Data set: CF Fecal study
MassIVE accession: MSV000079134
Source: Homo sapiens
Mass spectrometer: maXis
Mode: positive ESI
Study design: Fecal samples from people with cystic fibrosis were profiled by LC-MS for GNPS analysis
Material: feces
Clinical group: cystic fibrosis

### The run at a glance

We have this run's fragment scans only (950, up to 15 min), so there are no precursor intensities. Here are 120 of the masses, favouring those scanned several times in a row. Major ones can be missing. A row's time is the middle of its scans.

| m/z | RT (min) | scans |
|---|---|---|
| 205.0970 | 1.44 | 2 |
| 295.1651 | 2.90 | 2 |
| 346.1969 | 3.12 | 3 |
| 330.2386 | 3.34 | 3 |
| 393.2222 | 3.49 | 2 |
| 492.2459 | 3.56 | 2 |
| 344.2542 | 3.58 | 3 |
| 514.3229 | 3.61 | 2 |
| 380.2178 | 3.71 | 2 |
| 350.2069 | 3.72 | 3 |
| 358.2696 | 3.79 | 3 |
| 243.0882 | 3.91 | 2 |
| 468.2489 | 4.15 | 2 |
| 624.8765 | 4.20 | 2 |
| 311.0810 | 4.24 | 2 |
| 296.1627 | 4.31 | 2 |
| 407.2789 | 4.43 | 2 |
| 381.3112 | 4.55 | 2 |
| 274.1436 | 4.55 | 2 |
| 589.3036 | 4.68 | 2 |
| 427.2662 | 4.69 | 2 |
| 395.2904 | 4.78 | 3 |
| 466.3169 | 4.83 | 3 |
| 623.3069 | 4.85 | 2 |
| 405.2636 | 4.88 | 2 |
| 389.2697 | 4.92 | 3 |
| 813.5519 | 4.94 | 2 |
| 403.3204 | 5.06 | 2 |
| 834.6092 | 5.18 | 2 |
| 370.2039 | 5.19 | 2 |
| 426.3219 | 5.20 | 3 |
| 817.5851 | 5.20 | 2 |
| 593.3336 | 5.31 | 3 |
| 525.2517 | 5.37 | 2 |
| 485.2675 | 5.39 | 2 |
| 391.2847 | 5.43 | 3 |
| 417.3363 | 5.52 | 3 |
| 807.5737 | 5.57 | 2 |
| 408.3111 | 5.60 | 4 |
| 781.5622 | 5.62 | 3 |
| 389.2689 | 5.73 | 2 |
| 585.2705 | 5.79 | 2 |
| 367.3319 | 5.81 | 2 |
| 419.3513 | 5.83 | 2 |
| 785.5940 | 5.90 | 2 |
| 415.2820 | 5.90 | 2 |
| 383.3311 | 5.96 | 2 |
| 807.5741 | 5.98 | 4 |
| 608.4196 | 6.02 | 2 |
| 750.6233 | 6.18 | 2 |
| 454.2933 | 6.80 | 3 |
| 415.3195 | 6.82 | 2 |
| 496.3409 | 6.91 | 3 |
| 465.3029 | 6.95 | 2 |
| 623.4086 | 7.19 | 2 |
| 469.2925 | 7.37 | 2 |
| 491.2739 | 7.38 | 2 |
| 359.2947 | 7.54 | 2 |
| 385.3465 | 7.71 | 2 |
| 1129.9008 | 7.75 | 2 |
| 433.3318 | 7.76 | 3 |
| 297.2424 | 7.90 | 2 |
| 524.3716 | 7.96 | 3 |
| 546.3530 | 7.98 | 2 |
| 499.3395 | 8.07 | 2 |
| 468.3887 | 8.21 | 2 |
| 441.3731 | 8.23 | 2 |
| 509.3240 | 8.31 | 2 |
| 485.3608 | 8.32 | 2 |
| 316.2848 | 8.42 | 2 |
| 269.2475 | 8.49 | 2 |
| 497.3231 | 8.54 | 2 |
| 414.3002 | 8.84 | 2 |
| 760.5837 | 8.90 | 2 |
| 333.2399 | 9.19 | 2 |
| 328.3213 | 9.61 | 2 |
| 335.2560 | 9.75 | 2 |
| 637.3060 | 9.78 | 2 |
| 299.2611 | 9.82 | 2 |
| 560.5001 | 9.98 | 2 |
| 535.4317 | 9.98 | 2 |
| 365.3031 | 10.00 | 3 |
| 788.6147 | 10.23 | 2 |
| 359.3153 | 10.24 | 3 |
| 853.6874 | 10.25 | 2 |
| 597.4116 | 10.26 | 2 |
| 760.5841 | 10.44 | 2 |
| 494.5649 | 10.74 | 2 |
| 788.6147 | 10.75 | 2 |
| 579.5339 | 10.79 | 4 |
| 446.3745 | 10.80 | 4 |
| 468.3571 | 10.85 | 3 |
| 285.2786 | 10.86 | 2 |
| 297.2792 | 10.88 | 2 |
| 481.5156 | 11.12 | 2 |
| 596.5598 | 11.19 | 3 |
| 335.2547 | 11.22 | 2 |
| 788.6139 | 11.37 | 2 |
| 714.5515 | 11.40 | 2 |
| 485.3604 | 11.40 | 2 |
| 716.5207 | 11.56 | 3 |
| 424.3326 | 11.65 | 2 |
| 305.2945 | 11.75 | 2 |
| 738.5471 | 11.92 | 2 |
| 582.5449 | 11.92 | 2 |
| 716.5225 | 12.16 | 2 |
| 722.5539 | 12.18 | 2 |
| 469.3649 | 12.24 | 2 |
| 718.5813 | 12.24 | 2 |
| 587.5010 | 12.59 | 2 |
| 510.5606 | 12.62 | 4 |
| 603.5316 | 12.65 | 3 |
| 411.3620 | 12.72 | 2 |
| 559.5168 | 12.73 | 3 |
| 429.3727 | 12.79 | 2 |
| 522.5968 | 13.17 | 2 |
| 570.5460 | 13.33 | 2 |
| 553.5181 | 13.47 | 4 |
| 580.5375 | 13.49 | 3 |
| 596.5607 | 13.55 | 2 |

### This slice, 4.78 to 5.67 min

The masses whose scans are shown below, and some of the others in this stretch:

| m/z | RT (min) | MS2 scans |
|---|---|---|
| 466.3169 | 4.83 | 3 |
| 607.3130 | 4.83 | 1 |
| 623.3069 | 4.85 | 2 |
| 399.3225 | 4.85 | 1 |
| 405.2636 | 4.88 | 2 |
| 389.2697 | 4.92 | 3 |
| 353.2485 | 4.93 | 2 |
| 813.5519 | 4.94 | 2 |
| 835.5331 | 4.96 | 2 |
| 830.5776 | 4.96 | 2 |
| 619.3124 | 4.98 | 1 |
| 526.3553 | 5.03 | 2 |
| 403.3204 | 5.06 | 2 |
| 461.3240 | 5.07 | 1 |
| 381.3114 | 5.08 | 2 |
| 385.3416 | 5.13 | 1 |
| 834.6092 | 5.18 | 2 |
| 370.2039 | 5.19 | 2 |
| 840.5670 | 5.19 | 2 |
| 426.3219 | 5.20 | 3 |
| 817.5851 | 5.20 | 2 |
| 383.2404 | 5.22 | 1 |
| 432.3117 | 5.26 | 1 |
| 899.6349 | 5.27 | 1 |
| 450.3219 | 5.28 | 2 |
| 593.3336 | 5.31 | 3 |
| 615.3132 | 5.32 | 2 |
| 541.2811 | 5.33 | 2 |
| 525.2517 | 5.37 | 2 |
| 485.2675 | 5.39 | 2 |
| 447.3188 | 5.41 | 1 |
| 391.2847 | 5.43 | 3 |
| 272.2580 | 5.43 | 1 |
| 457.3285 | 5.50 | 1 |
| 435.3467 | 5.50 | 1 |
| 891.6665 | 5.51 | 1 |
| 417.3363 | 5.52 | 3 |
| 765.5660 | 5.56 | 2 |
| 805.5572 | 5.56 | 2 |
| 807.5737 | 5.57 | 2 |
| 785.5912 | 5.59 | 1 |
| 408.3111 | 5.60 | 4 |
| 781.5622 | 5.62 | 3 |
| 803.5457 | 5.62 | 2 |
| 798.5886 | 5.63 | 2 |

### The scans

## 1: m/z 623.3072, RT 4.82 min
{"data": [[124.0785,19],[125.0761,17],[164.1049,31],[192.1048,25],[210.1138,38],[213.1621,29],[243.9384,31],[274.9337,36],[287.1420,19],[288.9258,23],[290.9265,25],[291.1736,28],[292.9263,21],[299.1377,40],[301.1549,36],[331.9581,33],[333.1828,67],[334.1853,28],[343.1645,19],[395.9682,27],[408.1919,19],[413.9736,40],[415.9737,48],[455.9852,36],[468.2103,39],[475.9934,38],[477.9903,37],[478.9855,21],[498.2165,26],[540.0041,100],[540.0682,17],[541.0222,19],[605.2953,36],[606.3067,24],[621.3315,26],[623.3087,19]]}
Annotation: Best ion formula, uncertain: C33H43N4O8+. Another ion of the same compound would help confirm this.

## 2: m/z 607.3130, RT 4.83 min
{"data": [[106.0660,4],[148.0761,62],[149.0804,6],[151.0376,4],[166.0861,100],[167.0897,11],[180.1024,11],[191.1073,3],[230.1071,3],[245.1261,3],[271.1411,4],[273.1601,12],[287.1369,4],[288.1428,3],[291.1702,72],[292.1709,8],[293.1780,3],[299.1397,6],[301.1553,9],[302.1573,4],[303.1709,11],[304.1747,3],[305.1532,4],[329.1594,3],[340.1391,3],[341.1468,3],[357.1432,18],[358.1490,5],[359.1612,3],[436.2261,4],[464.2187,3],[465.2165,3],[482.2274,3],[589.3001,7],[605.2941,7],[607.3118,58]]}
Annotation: Best ion formula, uncertain: C33H43N4O7+. Likely class: Tetrapyrroles and derivatives.
Peaks:
148.0761 C9H10NO+
166.0861 C9H12NO2+
180.1024 C10H14NO2+
273.1601 C16H21N2O2+
291.1702 C16H23N2O3+
299.1397 C17H19N2O3+
301.1553 C17H21N2O3+
303.1709 C17H23N2O3+
305.1532 C21H21O2+
357.1432 C19H21N2O5+
589.3001 C33H41N4O6+
607.3118 C33H43N4O7+ precursor

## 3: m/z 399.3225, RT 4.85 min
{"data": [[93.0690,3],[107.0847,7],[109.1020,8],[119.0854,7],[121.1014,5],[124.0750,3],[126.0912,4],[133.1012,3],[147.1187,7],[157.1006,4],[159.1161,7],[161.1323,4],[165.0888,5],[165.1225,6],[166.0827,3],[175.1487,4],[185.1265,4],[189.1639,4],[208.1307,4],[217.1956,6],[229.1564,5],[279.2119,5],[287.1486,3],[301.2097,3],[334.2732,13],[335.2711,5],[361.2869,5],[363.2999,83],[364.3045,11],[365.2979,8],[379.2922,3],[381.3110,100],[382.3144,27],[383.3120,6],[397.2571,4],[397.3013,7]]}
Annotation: C22H43N2O4+; most likely C22H42N2O4 as [M+H]+. No structure assigned.
Peaks:
107.0847 C8H11+
109.1020 C8H13+
119.0854 C9H11+
121.1014 C9H13+
126.0912 C7H12NO+
159.1161 C12H15+
161.1323 C12H17+
165.1225 C6H17N2O3+
175.1487 C13H19+
217.1956 C16H25+
334.2732 C21H36NO2+
363.2999 C22H39N2O2+
381.3110 C22H41N2O3+

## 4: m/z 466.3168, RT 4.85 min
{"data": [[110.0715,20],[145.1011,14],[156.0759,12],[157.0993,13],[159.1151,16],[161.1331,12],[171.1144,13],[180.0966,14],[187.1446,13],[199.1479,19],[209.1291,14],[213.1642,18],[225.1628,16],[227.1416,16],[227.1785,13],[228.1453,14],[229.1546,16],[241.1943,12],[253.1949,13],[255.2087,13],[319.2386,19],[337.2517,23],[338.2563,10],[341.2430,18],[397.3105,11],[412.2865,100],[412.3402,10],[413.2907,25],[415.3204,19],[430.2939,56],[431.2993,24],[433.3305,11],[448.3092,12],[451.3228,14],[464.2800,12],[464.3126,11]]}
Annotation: Ion formula C26H44NO6+; adduct and structure open. Another ion of the same compound would help confirm this.

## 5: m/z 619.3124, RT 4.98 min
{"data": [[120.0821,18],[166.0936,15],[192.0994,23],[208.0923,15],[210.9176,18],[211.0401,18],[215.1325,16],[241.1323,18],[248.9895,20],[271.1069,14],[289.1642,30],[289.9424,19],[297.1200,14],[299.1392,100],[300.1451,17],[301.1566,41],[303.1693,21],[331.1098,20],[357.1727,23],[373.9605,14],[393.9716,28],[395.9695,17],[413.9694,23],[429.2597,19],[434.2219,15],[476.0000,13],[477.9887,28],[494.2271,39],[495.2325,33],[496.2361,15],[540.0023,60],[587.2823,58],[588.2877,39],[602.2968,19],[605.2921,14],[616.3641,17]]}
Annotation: Best ion formula, uncertain: C34H43N4O7+. The call may need more than this one scan.

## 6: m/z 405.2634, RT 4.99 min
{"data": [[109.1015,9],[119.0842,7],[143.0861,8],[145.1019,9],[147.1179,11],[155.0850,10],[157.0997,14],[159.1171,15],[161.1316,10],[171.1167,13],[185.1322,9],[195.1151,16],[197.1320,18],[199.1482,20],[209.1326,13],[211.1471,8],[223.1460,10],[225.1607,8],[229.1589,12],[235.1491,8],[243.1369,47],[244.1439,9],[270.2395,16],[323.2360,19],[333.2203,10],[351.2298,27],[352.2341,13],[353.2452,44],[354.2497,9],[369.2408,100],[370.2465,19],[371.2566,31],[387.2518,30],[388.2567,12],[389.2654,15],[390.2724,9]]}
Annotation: Ion formula C24H37O5+; adduct and structure open. Likely class: Steroids and steroid derivatives.
Structure candidates, most likely first:
0.12 7beta-hydroxy-3,12-dioxo-5beta-cholan-24-oate, CC(CCC(=O)O)C1CCC2C3C(O)CC4CC(=O)CCC4(C)C3CC(=O)C12C as [M+H]+
0.03 CC(CCC(=O)O)C1CCC2C3C(O)CC4CC(O)CCC4(C)C3C(O)C(=O)C12C as [M+H-H2O]+
0.85 other
Peaks:
109.1015 C8H13+
143.0861 C11H11+
145.1019 C11H13+
155.0850 C12H11+
159.1171 C12H15+
161.1316 C12H17+
171.1167 C13H15+
185.1322 C14H17+
197.1320 C15H17+
199.1482 C15H19+
209.1326 C16H17+
211.1471 C16H19+
229.1589 C16H21O+
243.1369 C16H19O2+
323.2360 C23H31O+
333.2203 C24H29O+
351.2298 C24H31O2+
369.2408 C24H33O3+
387.2518 C24H35O4+

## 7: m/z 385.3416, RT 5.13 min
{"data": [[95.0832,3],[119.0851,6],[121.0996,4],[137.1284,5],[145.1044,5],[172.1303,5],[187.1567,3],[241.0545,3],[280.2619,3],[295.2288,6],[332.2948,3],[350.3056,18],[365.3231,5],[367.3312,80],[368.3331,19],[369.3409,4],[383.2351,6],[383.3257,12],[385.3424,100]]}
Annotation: C22H45N2O3+; most likely C22H44N2O3 as [M+H]+. No structure assigned.
Peaks:
119.0851 C9H11+
350.3056 C22H40NO2+
367.3312 C22H43N2O2+
385.3424 C22H45N2O3+ precursor

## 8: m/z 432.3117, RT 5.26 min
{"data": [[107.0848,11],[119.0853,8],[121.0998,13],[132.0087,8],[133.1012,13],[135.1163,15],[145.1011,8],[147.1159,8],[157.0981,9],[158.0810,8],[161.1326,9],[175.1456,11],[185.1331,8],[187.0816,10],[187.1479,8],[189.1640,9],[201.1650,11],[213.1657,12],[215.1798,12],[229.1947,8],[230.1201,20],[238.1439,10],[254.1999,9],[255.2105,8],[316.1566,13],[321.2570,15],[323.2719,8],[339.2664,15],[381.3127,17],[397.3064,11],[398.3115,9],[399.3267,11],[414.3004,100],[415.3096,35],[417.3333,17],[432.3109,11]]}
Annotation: Ion formula C26H42NO4+; adduct and structure open. Possibly formed in the source.
Peaks:
107.0848 C8H11+
119.0853 C9H11+
133.1012 C10H13+
135.1163 C10H15+
145.1011 C11H13+
147.1159 C11H15+
158.0810 C7H12NO3+
161.1326 C12H17+
185.1331 C14H17+
187.1479 C14H19+
189.1640 C14H21+
215.1798 C16H23+
229.1947 C17H25+
238.1439 C13H20NO3+
255.2105 C19H27+
321.2570 C24H33+
323.2719 C24H35+
339.2664 C24H35O+
414.3004 C26H40NO3+
415.3096 C26H41NO3+•
432.3109 C26H42NO4+ precursor

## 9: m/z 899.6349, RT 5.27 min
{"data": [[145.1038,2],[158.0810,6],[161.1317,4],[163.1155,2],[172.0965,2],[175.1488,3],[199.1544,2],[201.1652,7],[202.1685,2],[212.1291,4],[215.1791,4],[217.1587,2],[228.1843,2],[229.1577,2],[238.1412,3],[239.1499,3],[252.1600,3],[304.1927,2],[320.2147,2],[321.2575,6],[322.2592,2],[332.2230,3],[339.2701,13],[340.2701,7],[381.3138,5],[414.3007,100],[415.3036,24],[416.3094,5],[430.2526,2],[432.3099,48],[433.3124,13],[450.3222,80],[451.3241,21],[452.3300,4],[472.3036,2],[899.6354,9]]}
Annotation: Ion formula C52H87N2O10+; adduct and structure open. Likely class: Steroids and steroid derivatives.
Peaks:
158.0810 C7H12NO3+
215.1791 C16H23+
321.2575 C24H33+
381.3138 C27H41O+
414.3007 C26H40NO3+
432.3099 C26H42NO4+
450.3222 C26H44NO5+
899.6354 C52H87N2O10+ precursor

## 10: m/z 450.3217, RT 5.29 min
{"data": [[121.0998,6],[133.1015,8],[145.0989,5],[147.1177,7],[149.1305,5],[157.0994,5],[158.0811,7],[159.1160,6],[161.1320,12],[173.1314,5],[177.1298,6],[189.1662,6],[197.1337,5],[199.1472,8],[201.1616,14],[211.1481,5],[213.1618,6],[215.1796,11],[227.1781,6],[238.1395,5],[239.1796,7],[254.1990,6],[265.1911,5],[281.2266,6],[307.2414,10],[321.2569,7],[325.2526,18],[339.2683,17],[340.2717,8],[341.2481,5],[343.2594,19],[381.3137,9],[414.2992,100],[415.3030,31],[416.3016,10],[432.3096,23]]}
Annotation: Ion formula C26H44NO5+; adduct and structure open. Likely class: Steroids and steroid derivatives. Possibly formed in the source.
Peaks:
133.1015 C10H13+
158.0811 C7H12NO3+
159.1160 C12H15+
161.1320 C12H17+
173.1314 C13H17+
199.1472 C15H19+
211.1481 C16H19+
215.1796 C16H23+
227.1781 C17H23+
239.1796 C18H23+
307.2414 C23H31+
321.2569 C24H33+
325.2526 C23H33O+
339.2683 C24H35O+
341.2481 C23H33O2+
414.2992 C26H40NO3+
432.3096 C26H42NO4+

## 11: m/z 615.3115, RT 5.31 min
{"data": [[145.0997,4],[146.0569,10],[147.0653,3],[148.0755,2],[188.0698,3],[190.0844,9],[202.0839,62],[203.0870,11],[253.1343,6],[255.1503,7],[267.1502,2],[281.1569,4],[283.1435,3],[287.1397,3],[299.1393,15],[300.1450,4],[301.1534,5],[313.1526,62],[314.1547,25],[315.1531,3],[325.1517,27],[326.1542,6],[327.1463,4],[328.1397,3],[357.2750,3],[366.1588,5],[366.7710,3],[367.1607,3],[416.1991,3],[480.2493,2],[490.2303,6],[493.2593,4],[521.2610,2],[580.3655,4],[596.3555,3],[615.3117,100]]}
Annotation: Tentatively Urobilinogen, CCC1=C(C)C(Cc2[nH]c(Cc3[nH]c(CC4NC(=O)C(C)=C4CC)c(C)c3CCC(=O)O)c(CCC(=O)O)c2C)NC1=O (C33H44N4O6, [M+Na]+). Likely class: Tetrapyrroles and derivatives.
Structure candidates for C33H44N4O6 [M+Na]+, most likely first:
0.53 Urobilinogen, CCC1=C(C)C(Cc2[nH]c(Cc3[nH]c(CC4NC(=O)C(C)=C4CC)c(C)c3CCC(=O)O)c(CCC(=O)O)c2C)NC1=O
0.16 CCC1=C(C)C(Cc2[nH]c(Cc3[nH]c(CC4NC(=O)C(CC)=C4C)c(C)c3CCC(=O)O)c(CCC(=O)O)c2C)NC1=O
0.31 other
Peaks:
146.0569 C7H9NNaO+
147.0653 C6H11O4+
188.0698 C11H10NO2+
190.0844 C9H13NNaO2+
202.0839 C10H13NNaO2+
253.1343 C16H17N2O+
281.1569 C11H22N4NaO3+
283.1435 C17H19N2O2+
313.1526 C16H22N2NaO3+
315.1531 C12H24N2NaO6+
416.1991 C30H26NO+
490.2303 C26H33N3NaO5+
615.3117 C33H44N4NaO6+ precursor

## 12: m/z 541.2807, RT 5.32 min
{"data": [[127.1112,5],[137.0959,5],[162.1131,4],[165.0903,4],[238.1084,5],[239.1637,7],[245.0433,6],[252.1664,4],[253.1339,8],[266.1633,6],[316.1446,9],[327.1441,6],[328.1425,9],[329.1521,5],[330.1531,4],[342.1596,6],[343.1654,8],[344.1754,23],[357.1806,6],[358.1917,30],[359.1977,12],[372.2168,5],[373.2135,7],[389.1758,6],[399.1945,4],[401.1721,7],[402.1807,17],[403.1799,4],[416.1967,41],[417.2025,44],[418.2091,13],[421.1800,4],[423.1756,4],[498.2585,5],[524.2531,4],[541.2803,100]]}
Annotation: Neutral losses: NH3 to 524.2531. By mass alone: 162.1131 C7H16NO3+, 137.0959 C9H13O+. Ranked ion formulas (unconfirmed): C32H37N4O4+ 0.29. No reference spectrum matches.

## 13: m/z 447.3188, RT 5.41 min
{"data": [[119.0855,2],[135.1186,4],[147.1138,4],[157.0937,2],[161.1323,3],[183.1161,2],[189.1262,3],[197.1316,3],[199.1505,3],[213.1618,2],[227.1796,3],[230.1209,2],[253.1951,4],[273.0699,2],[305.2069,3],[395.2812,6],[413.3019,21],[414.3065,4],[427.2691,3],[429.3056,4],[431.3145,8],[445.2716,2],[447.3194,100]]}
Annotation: By mass alone: 161.1323 C12H17+, 119.0855 C9H11+. No formula scored well. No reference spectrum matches.

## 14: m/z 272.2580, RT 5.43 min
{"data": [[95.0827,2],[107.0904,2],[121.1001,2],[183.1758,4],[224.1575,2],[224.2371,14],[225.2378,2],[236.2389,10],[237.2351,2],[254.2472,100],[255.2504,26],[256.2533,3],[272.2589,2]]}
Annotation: Ion formula C16H34NO2+; adduct and structure open. Another ion of the same compound would help confirm this.
Peaks:
224.2371 C15H30N+
254.2472 C16H32NO+
272.2589 C16H34NO2+ precursor

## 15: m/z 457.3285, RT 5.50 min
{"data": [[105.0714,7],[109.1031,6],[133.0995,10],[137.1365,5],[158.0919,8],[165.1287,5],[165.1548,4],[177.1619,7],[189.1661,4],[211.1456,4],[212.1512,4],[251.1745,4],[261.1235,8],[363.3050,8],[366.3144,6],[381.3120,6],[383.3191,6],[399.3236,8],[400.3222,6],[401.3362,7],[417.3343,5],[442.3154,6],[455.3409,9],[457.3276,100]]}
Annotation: Ion formula C27H46NaO4+; adduct and structure open. Another ion of the same compound would help confirm this.

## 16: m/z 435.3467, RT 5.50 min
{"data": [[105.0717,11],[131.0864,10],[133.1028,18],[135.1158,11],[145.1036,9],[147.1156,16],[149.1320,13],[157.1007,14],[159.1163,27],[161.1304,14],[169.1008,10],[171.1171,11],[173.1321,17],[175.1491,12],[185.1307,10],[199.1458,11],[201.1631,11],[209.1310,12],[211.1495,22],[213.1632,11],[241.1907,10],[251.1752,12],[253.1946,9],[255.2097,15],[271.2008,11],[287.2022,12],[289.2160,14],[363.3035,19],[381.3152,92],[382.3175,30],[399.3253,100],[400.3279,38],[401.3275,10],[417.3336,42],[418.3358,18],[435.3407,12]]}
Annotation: Ion formula C27H47O4+; adduct and structure open. Another ion of the same compound would help confirm this.
Peaks:
135.1158 C10H15+
149.1320 C11H17+
157.1007 C12H13+
159.1163 C12H15+
169.1008 C13H13+
171.1171 C13H15+
173.1321 C13H17+
201.1631 C15H21+
213.1632 C16H21+
289.2160 C19H29O2+
363.3035 C27H39+
381.3152 C27H41O+
399.3253 C27H43O2+

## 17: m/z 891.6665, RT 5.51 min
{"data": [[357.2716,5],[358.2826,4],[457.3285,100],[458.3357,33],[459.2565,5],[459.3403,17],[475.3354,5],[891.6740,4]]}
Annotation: Best ion formula, uncertain: C54H92NaO8+. Likely class: Steroids and steroid derivatives.
Peaks:
458.3357 C27H47NaO4+•
891.6740 C54H92NaO8+ precursor

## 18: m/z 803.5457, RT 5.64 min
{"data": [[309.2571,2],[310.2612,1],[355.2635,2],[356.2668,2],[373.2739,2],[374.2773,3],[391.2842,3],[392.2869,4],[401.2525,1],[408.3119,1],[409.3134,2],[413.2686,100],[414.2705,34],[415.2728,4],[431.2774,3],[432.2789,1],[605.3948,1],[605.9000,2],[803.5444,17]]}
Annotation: Ion formula C48H76NaO8+; adduct and structure open. Likely class: Steroids and steroid derivatives.
Peaks:
413.2686 C26H37O4+
803.5444 C48H76NaO8+ precursor

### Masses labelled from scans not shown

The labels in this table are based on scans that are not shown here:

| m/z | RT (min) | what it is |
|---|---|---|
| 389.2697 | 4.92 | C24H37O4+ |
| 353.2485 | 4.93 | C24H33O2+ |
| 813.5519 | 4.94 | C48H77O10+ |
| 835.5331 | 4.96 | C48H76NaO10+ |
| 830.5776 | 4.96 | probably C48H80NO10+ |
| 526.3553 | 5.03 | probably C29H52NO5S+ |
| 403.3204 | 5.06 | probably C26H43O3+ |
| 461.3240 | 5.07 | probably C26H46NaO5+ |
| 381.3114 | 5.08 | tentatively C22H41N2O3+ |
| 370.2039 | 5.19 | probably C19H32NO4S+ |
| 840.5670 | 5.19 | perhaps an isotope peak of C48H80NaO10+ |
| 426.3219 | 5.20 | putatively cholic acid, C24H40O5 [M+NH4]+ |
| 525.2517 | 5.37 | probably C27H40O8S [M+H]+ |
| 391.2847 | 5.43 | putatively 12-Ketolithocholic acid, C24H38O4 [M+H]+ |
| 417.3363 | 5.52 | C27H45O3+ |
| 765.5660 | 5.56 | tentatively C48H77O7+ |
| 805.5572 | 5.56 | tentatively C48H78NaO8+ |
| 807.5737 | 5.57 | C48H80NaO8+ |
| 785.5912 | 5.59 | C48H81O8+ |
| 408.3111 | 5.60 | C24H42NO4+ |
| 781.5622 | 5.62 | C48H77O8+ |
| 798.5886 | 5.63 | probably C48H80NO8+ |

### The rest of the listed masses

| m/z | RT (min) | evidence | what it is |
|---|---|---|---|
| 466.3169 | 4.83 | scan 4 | probably C26H44NO6+ |
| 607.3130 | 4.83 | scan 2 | tentatively C33H43N4O7+ |
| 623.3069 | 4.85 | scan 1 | tentatively C33H43N4O8+ |
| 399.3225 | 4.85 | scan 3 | probably C22H42N2O4 [M+H]+ |
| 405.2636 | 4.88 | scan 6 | C24H37O5+ |
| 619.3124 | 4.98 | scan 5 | tentatively C34H43N4O7+ |
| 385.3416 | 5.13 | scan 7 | probably C22H44N2O3 [M+H]+ |
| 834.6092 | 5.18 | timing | probably [2M+NH4]+ of the molecule that gives 426.3219 (putatively cholic acid) |
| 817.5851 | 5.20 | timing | probably [2M+H]+ of the molecule that gives 426.3219 (putatively cholic acid) |
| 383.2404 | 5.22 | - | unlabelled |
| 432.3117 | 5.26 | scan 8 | C26H42NO4+ |
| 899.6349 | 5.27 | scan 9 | C52H87N2O10+ |
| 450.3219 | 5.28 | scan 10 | C26H44NO5+ |
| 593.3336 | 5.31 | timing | probably [M+H]+ of the molecule that gives 615.3132 (tentatively Urobilinogen) |
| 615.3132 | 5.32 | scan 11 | tentatively Urobilinogen, C33H44N4O6 [M+Na]+ |
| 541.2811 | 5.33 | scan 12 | unlabelled |
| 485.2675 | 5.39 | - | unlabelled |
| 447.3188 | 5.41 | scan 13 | unlabelled |
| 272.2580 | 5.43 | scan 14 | probably C16H34NO2+ |
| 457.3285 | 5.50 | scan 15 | probably C27H46NaO4+ |
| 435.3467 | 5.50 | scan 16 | probably C27H47O4+ |
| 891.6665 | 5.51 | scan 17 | tentatively C54H92NaO8+ |
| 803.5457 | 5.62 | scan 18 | C48H76NaO8+ |

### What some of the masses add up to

- At 5.20 min, 3 masses probably come from one molecule, putatively cholic acid (C24H40O5): 426.3219 [M+NH4]+, 817.5851 [2M+H]+ and 834.6092 [2M+NH4]+.
- At 5.32 min, 2 masses probably come from one molecule, tentatively Urobilinogen (C33H44N4O6): 615.3132 [M+Na]+ and 593.3336 [M+H]+.